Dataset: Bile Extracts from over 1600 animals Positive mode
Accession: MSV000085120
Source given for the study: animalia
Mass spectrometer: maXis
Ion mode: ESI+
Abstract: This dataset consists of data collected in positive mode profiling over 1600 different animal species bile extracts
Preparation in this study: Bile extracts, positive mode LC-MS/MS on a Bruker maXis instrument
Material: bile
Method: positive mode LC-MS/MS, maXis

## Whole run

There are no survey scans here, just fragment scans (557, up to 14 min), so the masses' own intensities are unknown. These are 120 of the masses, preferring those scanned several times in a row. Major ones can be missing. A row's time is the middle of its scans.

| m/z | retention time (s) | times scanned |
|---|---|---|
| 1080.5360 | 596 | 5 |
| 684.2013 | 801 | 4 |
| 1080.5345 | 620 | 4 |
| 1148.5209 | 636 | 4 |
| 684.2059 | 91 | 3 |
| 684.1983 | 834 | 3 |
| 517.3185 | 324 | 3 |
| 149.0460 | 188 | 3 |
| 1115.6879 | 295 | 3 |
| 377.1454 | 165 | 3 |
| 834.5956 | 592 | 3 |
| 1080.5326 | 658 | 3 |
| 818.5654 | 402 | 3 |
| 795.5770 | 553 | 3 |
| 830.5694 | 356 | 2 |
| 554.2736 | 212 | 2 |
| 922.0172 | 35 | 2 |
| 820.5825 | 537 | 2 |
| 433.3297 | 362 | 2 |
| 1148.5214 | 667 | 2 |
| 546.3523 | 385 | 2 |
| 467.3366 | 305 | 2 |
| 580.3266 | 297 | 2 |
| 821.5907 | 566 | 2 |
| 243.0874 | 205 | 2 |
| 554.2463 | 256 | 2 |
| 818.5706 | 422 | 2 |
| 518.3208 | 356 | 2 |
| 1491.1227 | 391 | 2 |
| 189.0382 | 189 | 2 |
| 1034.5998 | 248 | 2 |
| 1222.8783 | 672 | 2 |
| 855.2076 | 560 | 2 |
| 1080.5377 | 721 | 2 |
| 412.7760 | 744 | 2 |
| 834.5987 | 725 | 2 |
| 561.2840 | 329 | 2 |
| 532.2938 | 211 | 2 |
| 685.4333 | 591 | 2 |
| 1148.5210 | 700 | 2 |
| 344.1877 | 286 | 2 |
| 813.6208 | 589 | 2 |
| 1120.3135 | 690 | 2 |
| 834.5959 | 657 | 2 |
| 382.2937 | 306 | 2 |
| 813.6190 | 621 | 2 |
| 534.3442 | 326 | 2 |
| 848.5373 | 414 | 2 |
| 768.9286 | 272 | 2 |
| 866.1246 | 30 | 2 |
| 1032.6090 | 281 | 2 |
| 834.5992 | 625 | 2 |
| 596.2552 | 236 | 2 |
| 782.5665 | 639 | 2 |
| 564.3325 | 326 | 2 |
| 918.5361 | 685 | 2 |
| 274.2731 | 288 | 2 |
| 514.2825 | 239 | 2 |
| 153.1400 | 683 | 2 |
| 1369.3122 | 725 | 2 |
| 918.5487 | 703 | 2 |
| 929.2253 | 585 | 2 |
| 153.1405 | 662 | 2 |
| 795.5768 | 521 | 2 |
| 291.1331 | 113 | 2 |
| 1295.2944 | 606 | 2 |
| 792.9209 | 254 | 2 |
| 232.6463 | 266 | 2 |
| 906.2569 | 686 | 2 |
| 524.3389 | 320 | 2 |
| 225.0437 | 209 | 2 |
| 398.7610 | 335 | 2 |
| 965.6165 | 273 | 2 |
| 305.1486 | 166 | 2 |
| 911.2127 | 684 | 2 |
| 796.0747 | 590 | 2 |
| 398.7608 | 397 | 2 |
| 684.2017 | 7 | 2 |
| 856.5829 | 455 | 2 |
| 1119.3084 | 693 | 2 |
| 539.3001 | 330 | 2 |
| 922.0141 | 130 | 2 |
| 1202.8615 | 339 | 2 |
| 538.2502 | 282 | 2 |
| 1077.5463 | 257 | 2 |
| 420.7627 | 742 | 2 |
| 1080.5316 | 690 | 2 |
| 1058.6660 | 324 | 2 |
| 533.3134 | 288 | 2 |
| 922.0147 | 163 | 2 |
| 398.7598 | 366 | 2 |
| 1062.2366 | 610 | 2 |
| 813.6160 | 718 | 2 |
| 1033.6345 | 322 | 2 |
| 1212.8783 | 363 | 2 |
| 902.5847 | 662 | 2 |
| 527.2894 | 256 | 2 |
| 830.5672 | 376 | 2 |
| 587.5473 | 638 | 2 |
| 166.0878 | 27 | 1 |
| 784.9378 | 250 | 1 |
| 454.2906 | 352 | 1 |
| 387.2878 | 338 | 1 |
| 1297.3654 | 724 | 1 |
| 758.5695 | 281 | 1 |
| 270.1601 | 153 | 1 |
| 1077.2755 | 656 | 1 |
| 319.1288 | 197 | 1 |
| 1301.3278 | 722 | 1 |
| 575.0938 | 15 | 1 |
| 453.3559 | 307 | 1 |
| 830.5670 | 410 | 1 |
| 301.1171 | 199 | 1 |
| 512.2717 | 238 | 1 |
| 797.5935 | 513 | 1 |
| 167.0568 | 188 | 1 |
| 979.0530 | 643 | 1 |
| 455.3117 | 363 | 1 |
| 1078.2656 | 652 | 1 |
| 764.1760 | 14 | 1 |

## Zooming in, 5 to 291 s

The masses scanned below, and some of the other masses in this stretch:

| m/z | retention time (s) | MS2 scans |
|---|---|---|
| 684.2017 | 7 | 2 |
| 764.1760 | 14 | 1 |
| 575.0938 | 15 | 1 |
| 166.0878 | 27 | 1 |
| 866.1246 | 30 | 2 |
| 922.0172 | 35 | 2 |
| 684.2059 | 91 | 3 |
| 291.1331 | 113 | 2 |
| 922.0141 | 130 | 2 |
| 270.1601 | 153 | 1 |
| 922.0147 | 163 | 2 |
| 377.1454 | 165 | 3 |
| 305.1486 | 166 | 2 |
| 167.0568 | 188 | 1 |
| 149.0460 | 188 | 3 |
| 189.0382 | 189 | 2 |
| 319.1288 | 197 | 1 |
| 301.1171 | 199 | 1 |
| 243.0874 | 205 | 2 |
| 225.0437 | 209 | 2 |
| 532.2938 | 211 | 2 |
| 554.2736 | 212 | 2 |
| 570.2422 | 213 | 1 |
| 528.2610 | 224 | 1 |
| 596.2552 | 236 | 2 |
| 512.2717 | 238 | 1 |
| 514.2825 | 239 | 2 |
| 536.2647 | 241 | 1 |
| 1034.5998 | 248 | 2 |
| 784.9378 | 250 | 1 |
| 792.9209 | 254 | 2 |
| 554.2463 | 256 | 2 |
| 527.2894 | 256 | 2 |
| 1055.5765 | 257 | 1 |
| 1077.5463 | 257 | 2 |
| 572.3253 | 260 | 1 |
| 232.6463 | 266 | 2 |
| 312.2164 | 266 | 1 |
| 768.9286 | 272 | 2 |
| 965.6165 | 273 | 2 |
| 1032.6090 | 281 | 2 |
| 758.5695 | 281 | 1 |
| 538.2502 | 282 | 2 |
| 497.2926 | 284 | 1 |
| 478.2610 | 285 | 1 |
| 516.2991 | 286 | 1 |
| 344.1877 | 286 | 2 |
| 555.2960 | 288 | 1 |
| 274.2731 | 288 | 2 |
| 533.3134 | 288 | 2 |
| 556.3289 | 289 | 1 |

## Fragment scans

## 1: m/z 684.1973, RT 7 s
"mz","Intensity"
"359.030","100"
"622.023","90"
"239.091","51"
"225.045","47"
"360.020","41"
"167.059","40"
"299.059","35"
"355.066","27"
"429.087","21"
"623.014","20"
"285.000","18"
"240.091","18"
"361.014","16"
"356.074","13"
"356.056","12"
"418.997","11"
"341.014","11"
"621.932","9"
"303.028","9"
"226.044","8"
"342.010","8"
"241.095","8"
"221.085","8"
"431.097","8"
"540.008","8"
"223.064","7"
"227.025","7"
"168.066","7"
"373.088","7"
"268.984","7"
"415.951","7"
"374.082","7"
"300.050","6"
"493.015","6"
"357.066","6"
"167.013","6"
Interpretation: Likely siloxane background ion. A better scan would help confirm this.

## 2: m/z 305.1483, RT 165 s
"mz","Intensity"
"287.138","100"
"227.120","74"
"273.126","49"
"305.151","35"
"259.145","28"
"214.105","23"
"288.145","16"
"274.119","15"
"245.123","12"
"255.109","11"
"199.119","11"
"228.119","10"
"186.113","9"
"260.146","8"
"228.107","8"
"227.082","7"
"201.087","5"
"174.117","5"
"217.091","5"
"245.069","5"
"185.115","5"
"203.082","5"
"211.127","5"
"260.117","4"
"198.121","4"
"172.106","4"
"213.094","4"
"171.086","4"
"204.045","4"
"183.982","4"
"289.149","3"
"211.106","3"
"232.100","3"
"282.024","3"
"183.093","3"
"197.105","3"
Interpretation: Best ion formula, uncertain: C16H21N2O4+.
Peak formulas, by exact mass:
  186.113: C9H16NO3+ loss of C7H5NO
  201.087: C8H13N2O4+ loss of C8H8
  203.082: C11H11N2O2+ loss of C5H10O2
  227.082: C13H11N2O2+
  227.120: C14H15N2O+ loss of C2H6O3
  259.145: C15H19N2O2+ loss of CH2O2
  273.126: C15H17N2O3+ loss of CH4O
  287.138: C16H19N2O3+ loss of H2O
  305.151: C16H21N2O4+ precursor

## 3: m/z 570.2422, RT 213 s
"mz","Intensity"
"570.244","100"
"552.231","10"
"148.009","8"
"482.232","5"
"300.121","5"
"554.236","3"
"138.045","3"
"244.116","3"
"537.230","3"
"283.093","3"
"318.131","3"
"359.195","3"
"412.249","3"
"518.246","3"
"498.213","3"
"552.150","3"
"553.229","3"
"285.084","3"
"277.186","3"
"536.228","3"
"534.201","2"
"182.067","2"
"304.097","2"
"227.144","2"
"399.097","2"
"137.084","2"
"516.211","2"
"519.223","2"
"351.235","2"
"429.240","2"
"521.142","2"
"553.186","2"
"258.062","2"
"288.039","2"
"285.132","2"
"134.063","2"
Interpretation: C28H31F3N7O3+ fits the precursor's mass; [M+H]+ of C28H30F3N7O3. Structure not assigned.
Peak formulas, by exact mass:
  134.063: C5H9FNO2+
  138.045: C6H5FN3+
  277.186: C12H23F2N4O+
  498.213: C26H27F3N5O2+ loss of C2H4N2O
  536.228: C27H28F2N7O3+ loss of CH3F
  552.231: C28H29F3N7O2+ loss of H2O
  570.244: C28H31F3N7O3+ precursor

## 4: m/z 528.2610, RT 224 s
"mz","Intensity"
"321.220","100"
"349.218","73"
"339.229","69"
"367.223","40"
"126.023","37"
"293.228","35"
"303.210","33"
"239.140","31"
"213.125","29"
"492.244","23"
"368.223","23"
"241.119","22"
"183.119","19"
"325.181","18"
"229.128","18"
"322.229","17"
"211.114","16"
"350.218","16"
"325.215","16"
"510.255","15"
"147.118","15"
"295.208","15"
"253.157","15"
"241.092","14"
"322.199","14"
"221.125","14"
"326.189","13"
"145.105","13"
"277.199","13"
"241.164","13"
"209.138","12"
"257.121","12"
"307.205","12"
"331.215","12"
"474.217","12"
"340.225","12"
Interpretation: Ion C26H42NO8S+, likely [M+H]+ of C26H41NO8S; structure open. Class: Steroids and steroid derivatives.
Chance of each structure:
  CC(CCC(=O)NCCS(=O)(=O)O)C1CCC2C3C(O)CC4CC(O)CCC4(C)C3C(=O)C(=O)C12C as [M+H]+ (in silico) 0.12
  CC(CCC(=O)OCCS(=O)(=O)O)C1CCC2C3C(=O)CC4CC(=O)CCC4(C)C3CC(=O)C12C as [M+NH4]+ 0.05
  CC(CC(O)C(=O)NCCS(=O)(=O)O)C1CCC2C3C(=O)CC4CC(O)CCC4(C)C3CC(=O)C12C as [M+H]+ (in silico) 0.03
  not listed 0.80
Peak formulas, by exact mass:
  126.023: C2H8NO3S+
  145.105: C8H17S+
  147.118: C11H15+
  229.128: C12H21O2S+
  241.164: C14H25OS+
  257.121: C13H21O3S+
  303.210: C23H27+
  321.220: C23H29O+
  325.181: C18H29O3S+
  325.215: C22H29O2+
  474.217: C22H36NO8S+ loss of C4H6
  492.244: C26H38NO6S+ loss of 2 H2O
  510.255: C26H40NO7S+ loss of H2O

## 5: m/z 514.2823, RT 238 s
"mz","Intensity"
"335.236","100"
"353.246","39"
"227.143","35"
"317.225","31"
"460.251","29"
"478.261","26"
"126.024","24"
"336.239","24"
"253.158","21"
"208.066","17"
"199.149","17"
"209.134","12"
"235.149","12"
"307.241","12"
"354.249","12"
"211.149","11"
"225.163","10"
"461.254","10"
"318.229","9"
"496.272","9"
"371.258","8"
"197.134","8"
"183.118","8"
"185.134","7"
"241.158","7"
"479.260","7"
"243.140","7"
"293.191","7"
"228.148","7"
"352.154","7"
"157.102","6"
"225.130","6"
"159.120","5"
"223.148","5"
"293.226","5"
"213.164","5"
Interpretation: [M+H]+ of C26H43NO7S, probably 7-oxo-taurodeoxycholate, CC(CCC(=O)NCCS(=O)(=O)O)C1CCC2C3C(=O)CC4CC(O)CCC4(C)C3CC(O)C12C. Class: Steroids and steroid derivatives.
Chance of each structure for C26H43NO7S [M+H]+:
  7-oxo-taurodeoxycholate, CC(CCC(=O)NCCS(=O)(=O)O)C1CCC2C3C(=O)CC4CC(O)CCC4(C)C3CC(O)C12C 0.70
  not listed 0.30
Peak formulas, by exact mass:
  157.102: C12H13+
  159.120: C9H19S+
  183.118: C14H15+
  185.134: C14H17+
  197.134: C15H17+
  199.149: C15H19+
  208.066: C7H14NO4S+ from *C(C)CCC(=O)NCCS(=O)(=O)O
  209.134: C16H17+
  211.149: C16H19+
  213.164: C16H21+
  223.148: C17H19+
  225.163: C17H21+
  227.143: C16H19O+
  235.149: C18H19+
  241.158: C17H21O+
  243.140: C16H19O2+
  253.158: C18H21O+
  307.241: C23H31+
  317.225: C24H29+
  335.236: C24H31O+
  353.246: C24H33O2+
  371.258: C24H35O3+
  460.251: C26H38NO4S+ loss of 3 H2O
  478.261: C26H40NO5S+ loss of 2 H2O
  496.272: C26H42NO6S+ loss of H2O

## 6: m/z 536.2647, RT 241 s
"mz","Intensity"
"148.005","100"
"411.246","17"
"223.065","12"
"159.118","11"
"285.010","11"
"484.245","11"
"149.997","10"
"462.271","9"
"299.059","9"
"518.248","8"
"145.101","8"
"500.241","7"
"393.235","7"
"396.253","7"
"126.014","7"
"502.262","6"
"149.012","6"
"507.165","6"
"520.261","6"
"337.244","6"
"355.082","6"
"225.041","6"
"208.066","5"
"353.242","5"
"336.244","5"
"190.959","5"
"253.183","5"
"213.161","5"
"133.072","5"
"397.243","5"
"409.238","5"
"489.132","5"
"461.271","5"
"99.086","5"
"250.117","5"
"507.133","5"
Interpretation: Comes out with scan 5, and together they fit one molecule, C26H43NO7S, as [M+H]+ there and [M+Na]+ here. The ion is then C26H43NNaO7S+.
Peak formulas, by exact mass:
  145.101: C11H13+
  159.118: C12H15+
  208.066: C7H14NO4S+
  223.065: C8H15O5S+
  225.041: C10H9O6+
  355.082: C14H20NaO7S+ loss of C12H23N
  397.243: C22H37O4S+ loss of C4H6NNaO3
  461.271: C25H42NaO4S+ loss of CHNO3
  462.271: C26H40NO4S+

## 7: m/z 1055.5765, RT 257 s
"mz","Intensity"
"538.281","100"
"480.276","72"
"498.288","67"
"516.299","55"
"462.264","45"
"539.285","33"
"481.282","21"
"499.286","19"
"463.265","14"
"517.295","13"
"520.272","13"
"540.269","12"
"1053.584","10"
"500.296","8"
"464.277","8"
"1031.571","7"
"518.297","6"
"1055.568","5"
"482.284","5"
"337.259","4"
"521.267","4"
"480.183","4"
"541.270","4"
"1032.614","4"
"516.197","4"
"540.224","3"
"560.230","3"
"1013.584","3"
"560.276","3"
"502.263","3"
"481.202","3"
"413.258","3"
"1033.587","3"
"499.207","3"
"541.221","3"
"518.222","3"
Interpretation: Composition C52H90N2NaO14S2+; not identified further. What was isolated is the M+2 isotope of that ion.

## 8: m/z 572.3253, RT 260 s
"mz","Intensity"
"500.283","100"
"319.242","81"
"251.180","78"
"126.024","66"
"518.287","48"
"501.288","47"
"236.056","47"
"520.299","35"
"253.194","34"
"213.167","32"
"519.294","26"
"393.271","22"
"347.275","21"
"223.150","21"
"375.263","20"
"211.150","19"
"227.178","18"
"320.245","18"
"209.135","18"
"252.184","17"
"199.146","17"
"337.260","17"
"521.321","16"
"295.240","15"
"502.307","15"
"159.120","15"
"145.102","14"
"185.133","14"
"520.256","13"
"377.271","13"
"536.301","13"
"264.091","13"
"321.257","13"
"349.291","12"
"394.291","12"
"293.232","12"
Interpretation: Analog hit: a known compound | CC(CCC(O)C(C)C(=O)NCCS(=O)(=O)O)C1CCC2C3C(O)CC4CC(O)CCC4(C)C3CC(O)C12C | [M+H]+ | delta -2.0157 | -H2. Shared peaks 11, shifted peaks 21. Formula C29H49NO8S, [M+H]+. Likely change: two fewer hydrogens (one more ring or double bond). Treat the relationship as a lead only.
Peak formulas, by exact mass:
  145.102: C11H13+
  159.120: C9H19S+
  185.133: C14H17+
  209.135: C13H21S+
  211.150: C16H19+
  213.167: C13H25S+
  223.150: C17H19+
  227.178: C17H23+
  251.180: C19H23+
  253.194: C19H25+
  264.091: C10H18NO5S+
  295.240: C22H31+
  500.283: C29H42NO4S+
  520.299: C25H46NO8S+ loss of C4H4
  536.301: C29H46NO6S+ loss of 2 H2O

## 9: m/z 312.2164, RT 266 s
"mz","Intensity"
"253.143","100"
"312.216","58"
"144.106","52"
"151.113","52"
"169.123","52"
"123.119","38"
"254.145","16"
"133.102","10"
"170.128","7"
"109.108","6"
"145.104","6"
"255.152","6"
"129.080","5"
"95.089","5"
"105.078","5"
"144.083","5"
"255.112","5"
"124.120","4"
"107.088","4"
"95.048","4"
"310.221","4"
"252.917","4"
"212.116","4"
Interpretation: Composition C17H30NO4+; not identified further. Class: Fatty Acyls.
Peak formulas, by exact mass:
  95.048: C6H7O+
  123.119: C9H15+ loss of C8H15NO4
  133.102: C10H13+ loss of C7H17NO4
  151.113: C10H15O+ loss of C7H15NO3
  169.123: C10H17O2+ loss of C7H13NO2
  253.143: C14H21O4+ loss of C3H9N
  312.216: C17H30NO4+ precursor

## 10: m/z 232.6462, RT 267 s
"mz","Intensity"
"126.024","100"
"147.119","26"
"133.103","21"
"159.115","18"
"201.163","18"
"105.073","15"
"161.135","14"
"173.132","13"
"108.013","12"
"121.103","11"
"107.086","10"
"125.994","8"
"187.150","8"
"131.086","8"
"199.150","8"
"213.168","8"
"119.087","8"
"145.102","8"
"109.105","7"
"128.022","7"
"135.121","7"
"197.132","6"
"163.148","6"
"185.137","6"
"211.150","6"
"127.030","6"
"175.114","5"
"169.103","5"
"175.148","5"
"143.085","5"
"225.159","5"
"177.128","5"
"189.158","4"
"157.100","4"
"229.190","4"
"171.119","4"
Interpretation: Not annotated.

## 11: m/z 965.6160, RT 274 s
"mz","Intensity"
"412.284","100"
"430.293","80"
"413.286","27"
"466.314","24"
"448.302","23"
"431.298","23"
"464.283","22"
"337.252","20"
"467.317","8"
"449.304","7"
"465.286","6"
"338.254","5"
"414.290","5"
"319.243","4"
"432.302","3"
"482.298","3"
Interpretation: Ion C54H93O10S2+, likely [2M+H]+ of C27H46O5S; structure open. Another ion of the same compound would help confirm this.
Peak formulas, by exact mass:
  319.243: C24H31+
  337.252: C24H33O+

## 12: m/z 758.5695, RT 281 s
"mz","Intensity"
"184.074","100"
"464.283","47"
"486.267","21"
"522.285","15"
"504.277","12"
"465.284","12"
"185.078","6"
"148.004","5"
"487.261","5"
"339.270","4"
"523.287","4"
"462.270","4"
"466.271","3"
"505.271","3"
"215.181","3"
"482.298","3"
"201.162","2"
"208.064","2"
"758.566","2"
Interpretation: Lipid: PC 34:2 (C42H80NO8P, [M+H]+). Sum composition; the individual chains are not resolved.
Peak formulas, by exact mass:
  184.074: C5H15NO4P+
  464.283: C22H43NO7P+
  504.277: C24H43NO8P+
  758.566: C42H81NO8P+ precursor

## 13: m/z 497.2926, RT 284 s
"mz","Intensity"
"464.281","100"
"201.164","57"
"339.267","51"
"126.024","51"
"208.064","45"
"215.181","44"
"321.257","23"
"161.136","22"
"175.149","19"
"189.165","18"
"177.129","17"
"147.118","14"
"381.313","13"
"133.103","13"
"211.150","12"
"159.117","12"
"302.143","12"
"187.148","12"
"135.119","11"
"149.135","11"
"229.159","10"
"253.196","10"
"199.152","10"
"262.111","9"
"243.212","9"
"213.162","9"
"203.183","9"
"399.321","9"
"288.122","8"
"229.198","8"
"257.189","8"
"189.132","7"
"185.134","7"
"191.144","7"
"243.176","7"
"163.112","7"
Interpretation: Composition C27H45O6S+; not identified further. Class: Steroids and steroid derivatives. A better scan would help confirm this.
Peak formulas, by exact mass:
  133.103: C10H13+
  147.118: C11H15+
  159.117: C12H15+
  161.136: C9H21S+
  163.112: C11H15O+
  175.149: C13H19+
  177.129: C12H17O+
  185.134: C14H17+
  187.148: C14H19+
  189.132: C10H21OS+
  189.165: C14H21+
  191.144: C13H19O+
  199.152: C12H23S+
  201.164: C15H21+
  203.183: C12H27S+
  211.150: C16H19+
  215.181: C16H23+
  229.159: C16H21O+
  229.198: C14H29S+
  243.176: C17H23O+
  243.212: C18H27+
  253.196: C19H25+
  257.189: C18H25O+
  321.257: C24H33+
  339.267: C24H35O+

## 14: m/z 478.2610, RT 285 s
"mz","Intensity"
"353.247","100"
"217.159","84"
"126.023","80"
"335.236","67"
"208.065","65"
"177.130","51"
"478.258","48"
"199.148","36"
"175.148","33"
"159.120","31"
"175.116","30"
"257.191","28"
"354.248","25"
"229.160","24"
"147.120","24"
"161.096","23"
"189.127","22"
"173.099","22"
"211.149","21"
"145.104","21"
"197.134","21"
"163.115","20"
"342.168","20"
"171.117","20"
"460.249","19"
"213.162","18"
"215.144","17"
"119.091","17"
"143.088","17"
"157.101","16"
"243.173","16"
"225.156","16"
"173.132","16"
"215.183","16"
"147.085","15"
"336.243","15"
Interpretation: Ion C26H40NO5S+, likely [M+H]+ of C26H39NO5S; structure open. Class: Steroids and steroid derivatives.
Chance of each structure:
  CC(CCC(=O)NCCS(=O)(=O)O)C1CCC2C3C=CC4=CC(=O)CCC4(C)C3CCC12C as [M+H]+ (in silico) 0.17
  CC(CCC(=O)NCCS(=O)(=O)O)C1CCC2C3C(O)CC4=CC(=O)CCC4(C)C3CCC12C as [M+H-H2O]+ 0.06
  not listed 0.77
Peak formulas, by exact mass:
  119.091: C6H15S+
  126.023: C2H8NO3S+
  143.088: C8H15S+
  145.104: C8H17S+
  147.085: C7H15OS+
  147.120: C8H19S+
  157.101: C12H13+
  159.120: C9H19S+
  161.096: C11H13O+
  163.115: C8H19OS+
  171.117: C13H15+
  173.099: C9H17OS+
  173.132: C13H17+
  175.116: C9H19OS+
  175.148: C13H19+
  177.130: C9H21OS+
  189.127: C13H17O+
  197.134: C15H17+
  199.148: C15H19+
  208.065: C7H14NO4S+
  211.149: C16H19+
  215.144: C15H19O+
  215.183: C13H27S+
  217.159: C15H21O+
  229.160: C16H21O+
  243.173: C17H23O+
  257.191: C18H25O+
  335.236: C24H31O+
  342.168: C20H24NO4+
  353.247: C24H33O2+ loss of C2H7NO3S
  460.249: C26H38NO4S+ loss of H2O

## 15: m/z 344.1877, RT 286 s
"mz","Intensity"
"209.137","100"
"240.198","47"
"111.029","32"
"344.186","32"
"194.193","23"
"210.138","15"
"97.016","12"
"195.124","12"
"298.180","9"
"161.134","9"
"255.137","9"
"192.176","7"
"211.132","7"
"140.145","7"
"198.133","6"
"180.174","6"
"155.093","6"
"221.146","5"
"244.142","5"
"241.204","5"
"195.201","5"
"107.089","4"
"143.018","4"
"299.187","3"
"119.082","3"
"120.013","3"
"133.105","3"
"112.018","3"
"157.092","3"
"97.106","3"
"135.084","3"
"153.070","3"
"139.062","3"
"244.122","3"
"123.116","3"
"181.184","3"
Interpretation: Best ion formula, uncertain: C17H30NO4S+.
Peak formulas, by exact mass:
  140.145: C9H18N+
  161.134: C12H17+ loss of C5H13NO4S
  180.174: C12H22N+ loss of C5H8O4S
  192.176: C13H22N+ loss of C4H8O4S
  194.193: C13H24N+ loss of C4H6O4S
  198.133: C11H20NS+ loss of C6H10O4
  209.137: C13H21S+ loss of C4H9NO4
  211.132: C12H19O3+ loss of C5H11NOS
  240.198: C14H26NO2+ loss of C3H4O2S
  344.186: C17H30NO4S+ precursor

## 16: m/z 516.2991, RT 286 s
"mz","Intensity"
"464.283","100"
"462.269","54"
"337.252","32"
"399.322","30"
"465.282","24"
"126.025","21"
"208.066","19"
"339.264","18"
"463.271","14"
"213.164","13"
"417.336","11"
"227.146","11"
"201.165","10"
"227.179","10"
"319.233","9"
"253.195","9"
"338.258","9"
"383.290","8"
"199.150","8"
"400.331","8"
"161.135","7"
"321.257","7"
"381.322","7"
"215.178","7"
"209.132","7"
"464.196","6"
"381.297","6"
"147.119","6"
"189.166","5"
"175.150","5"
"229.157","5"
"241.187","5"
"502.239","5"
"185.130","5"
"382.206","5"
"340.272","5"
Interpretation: Composition C26H46NO7S+; not identified further.

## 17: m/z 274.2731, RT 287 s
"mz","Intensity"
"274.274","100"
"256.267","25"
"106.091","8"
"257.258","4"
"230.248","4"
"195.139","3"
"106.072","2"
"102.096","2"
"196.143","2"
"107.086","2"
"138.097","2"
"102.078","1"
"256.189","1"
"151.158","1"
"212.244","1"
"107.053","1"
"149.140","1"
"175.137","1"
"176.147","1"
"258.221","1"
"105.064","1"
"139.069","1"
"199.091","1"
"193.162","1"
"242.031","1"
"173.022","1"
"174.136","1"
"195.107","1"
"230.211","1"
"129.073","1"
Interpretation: Best ion formula, uncertain: C16H36NO2+. A better scan would help confirm this.

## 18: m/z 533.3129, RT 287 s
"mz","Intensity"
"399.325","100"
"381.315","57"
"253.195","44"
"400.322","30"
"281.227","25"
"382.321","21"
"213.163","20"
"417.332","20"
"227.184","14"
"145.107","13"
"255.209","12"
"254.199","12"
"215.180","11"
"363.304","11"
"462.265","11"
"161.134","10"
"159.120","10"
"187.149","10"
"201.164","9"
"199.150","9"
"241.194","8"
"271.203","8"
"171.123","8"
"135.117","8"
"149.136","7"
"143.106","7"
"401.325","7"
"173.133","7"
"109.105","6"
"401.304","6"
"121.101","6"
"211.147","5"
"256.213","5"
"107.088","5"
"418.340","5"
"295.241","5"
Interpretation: Composition C27H49O8S+; not identified further. Some main peaks are unassigned, so the spectrum may be mixed.

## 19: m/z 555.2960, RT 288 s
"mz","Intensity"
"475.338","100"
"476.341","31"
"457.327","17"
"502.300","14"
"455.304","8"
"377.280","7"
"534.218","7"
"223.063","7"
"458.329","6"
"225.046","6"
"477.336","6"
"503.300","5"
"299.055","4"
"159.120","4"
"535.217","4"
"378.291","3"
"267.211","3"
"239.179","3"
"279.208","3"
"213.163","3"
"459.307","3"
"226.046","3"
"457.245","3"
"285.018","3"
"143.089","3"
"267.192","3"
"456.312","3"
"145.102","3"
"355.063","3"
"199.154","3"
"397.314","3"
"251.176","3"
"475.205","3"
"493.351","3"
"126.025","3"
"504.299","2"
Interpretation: Ion C27H48NaO8S+, likely [M+Na]+ of C27H48O8S; structure open. Class: Steroids and steroid derivatives.
Peak formulas, by exact mass:
  223.063: C8H15O5S+
  457.327: C27H46NaO4+ loss of H2O4S
  475.338: C27H48NaO5+ loss of SO3

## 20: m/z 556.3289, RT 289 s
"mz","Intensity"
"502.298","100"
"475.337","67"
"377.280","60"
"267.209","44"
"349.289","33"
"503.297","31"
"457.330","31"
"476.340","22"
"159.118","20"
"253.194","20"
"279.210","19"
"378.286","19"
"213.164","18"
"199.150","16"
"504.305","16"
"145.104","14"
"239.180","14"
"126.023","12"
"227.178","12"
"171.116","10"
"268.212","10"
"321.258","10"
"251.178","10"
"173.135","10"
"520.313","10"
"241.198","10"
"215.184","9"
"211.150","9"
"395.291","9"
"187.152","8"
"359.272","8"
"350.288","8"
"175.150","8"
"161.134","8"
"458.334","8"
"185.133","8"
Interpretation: Ion C29H50NO7S+, likely [M+H]+ of C29H49NO7S; structure open. Class: Steroids and steroid derivatives.
Chance of each structure for C29H49NO7S [M+H]+:
  CC(=CCCC(C)C1CCC2C3C(O)CC4CC(O)CCC4(C)C3CC(O)C12C)C(=O)NCCS(=O)(=O)O (in silico) 0.12
  not listed 0.88
Peak formulas, by exact mass:
  126.023: C2H8NO3S+
  145.104: C8H17S+
  159.118: C12H15+
  161.134: C12H17+
  173.135: C10H21S+
  175.150: C13H19+
  185.133: C14H17+
  187.152: C11H23S+
  199.150: C15H19+
  211.150: C16H19+
  213.164: C16H21+
  215.184: C13H27S+
  239.180: C18H23+
  251.178: C19H23+
  253.194: C19H25+
  267.209: C20H27+
  279.210: C21H27+
  349.289: C26H37+
  359.272: C27H35+
  457.330: C29H45O4+
  502.298: C29H44NO4S+ loss of 3 H2O
  520.313: C29H46NO5S+ loss of 2 H2O

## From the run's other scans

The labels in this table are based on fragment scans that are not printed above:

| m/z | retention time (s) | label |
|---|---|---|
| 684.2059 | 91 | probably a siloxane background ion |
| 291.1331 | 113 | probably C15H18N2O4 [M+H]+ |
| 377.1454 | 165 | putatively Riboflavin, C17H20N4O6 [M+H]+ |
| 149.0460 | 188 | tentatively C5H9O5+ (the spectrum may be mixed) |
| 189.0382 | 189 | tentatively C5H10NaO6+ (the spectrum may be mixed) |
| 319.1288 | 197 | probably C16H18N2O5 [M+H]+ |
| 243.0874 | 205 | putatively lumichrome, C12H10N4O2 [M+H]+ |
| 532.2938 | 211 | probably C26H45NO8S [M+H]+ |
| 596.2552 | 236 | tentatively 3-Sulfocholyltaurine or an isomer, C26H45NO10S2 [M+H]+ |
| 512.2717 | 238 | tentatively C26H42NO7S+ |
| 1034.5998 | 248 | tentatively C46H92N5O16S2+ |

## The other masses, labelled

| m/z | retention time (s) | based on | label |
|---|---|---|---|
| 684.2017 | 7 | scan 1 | probably a siloxane background ion |
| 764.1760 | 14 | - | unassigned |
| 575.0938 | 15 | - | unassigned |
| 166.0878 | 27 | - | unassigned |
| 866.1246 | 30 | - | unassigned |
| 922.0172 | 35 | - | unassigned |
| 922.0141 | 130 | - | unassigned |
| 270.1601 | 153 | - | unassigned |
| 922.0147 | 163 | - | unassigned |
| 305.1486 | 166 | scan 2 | tentatively C16H21N2O4+ |
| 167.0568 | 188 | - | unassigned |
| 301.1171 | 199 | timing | probably [M+H-H2O]+ of the molecule that gives 319.1288 (C16H18N2O5) |
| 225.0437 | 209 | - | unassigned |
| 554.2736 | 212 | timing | probably [M+Na]+ of the molecule that gives 532.2938 (C26H45NO8S) |
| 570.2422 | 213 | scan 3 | probably C28H30F3N7O3 [M+H]+ |
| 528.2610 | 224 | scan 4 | probably C26H41NO8S [M+H]+ |
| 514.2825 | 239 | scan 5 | likely 7-oxo-taurodeoxycholate, C26H43NO7S [M+H]+ |
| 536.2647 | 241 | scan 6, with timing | probably [M+Na]+ of the molecule that gives 514.2825 (likely 7-oxo-taurodeoxycholate) |
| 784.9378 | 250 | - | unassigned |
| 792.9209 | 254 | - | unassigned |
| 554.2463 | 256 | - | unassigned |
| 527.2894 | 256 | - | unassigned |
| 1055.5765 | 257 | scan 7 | perhaps an isotope peak of C52H90N2NaO14S2+ |
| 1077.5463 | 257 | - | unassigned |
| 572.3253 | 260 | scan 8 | probably C29H49NO8S [M+H]+ |
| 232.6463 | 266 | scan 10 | unassigned |
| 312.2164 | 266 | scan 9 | C17H30NO4+ |
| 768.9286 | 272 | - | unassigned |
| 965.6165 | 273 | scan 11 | probably C27H46O5S [2M+H]+ |
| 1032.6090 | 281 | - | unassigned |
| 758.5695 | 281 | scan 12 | PC 34:2, C42H80NO8P [M+H]+ |
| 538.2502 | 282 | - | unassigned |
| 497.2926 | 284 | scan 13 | probably C27H45O6S+ |
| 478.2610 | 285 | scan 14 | probably C26H39NO5S [M+H]+ |
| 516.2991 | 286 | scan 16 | probably C26H46NO7S+ |
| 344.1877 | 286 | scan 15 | tentatively C17H30NO4S+ |
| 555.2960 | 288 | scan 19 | probably C27H48O8S [M+Na]+ |
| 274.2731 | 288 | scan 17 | tentatively C16H36NO2+ |
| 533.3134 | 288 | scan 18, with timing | probably [M+H]+ of the molecule that gives 555.2960 (C27H48O8S) |
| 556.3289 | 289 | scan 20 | probably C29H49NO7S [M+H]+ |

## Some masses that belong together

- At 197 s, 2 masses probably come from one molecule, C16H18N2O5: 319.1288 [M+H]+ and 301.1171 [M+H-H2O]+.
- At 211 s, 2 masses probably come from one molecule, C26H45NO8S: 532.2938 [M+H]+ and 554.2736 [M+Na]+.
- At 239 s, 2 masses probably come from one molecule, likely 7-oxo-taurodeoxycholate (C26H43NO7S): 514.2825 [M+H]+ and 536.2647 [M+Na]+.
- At 288 s, 2 masses probably come from one molecule, C27H48O8S: 555.2960 [M+Na]+ and 533.3134 [M+H]+.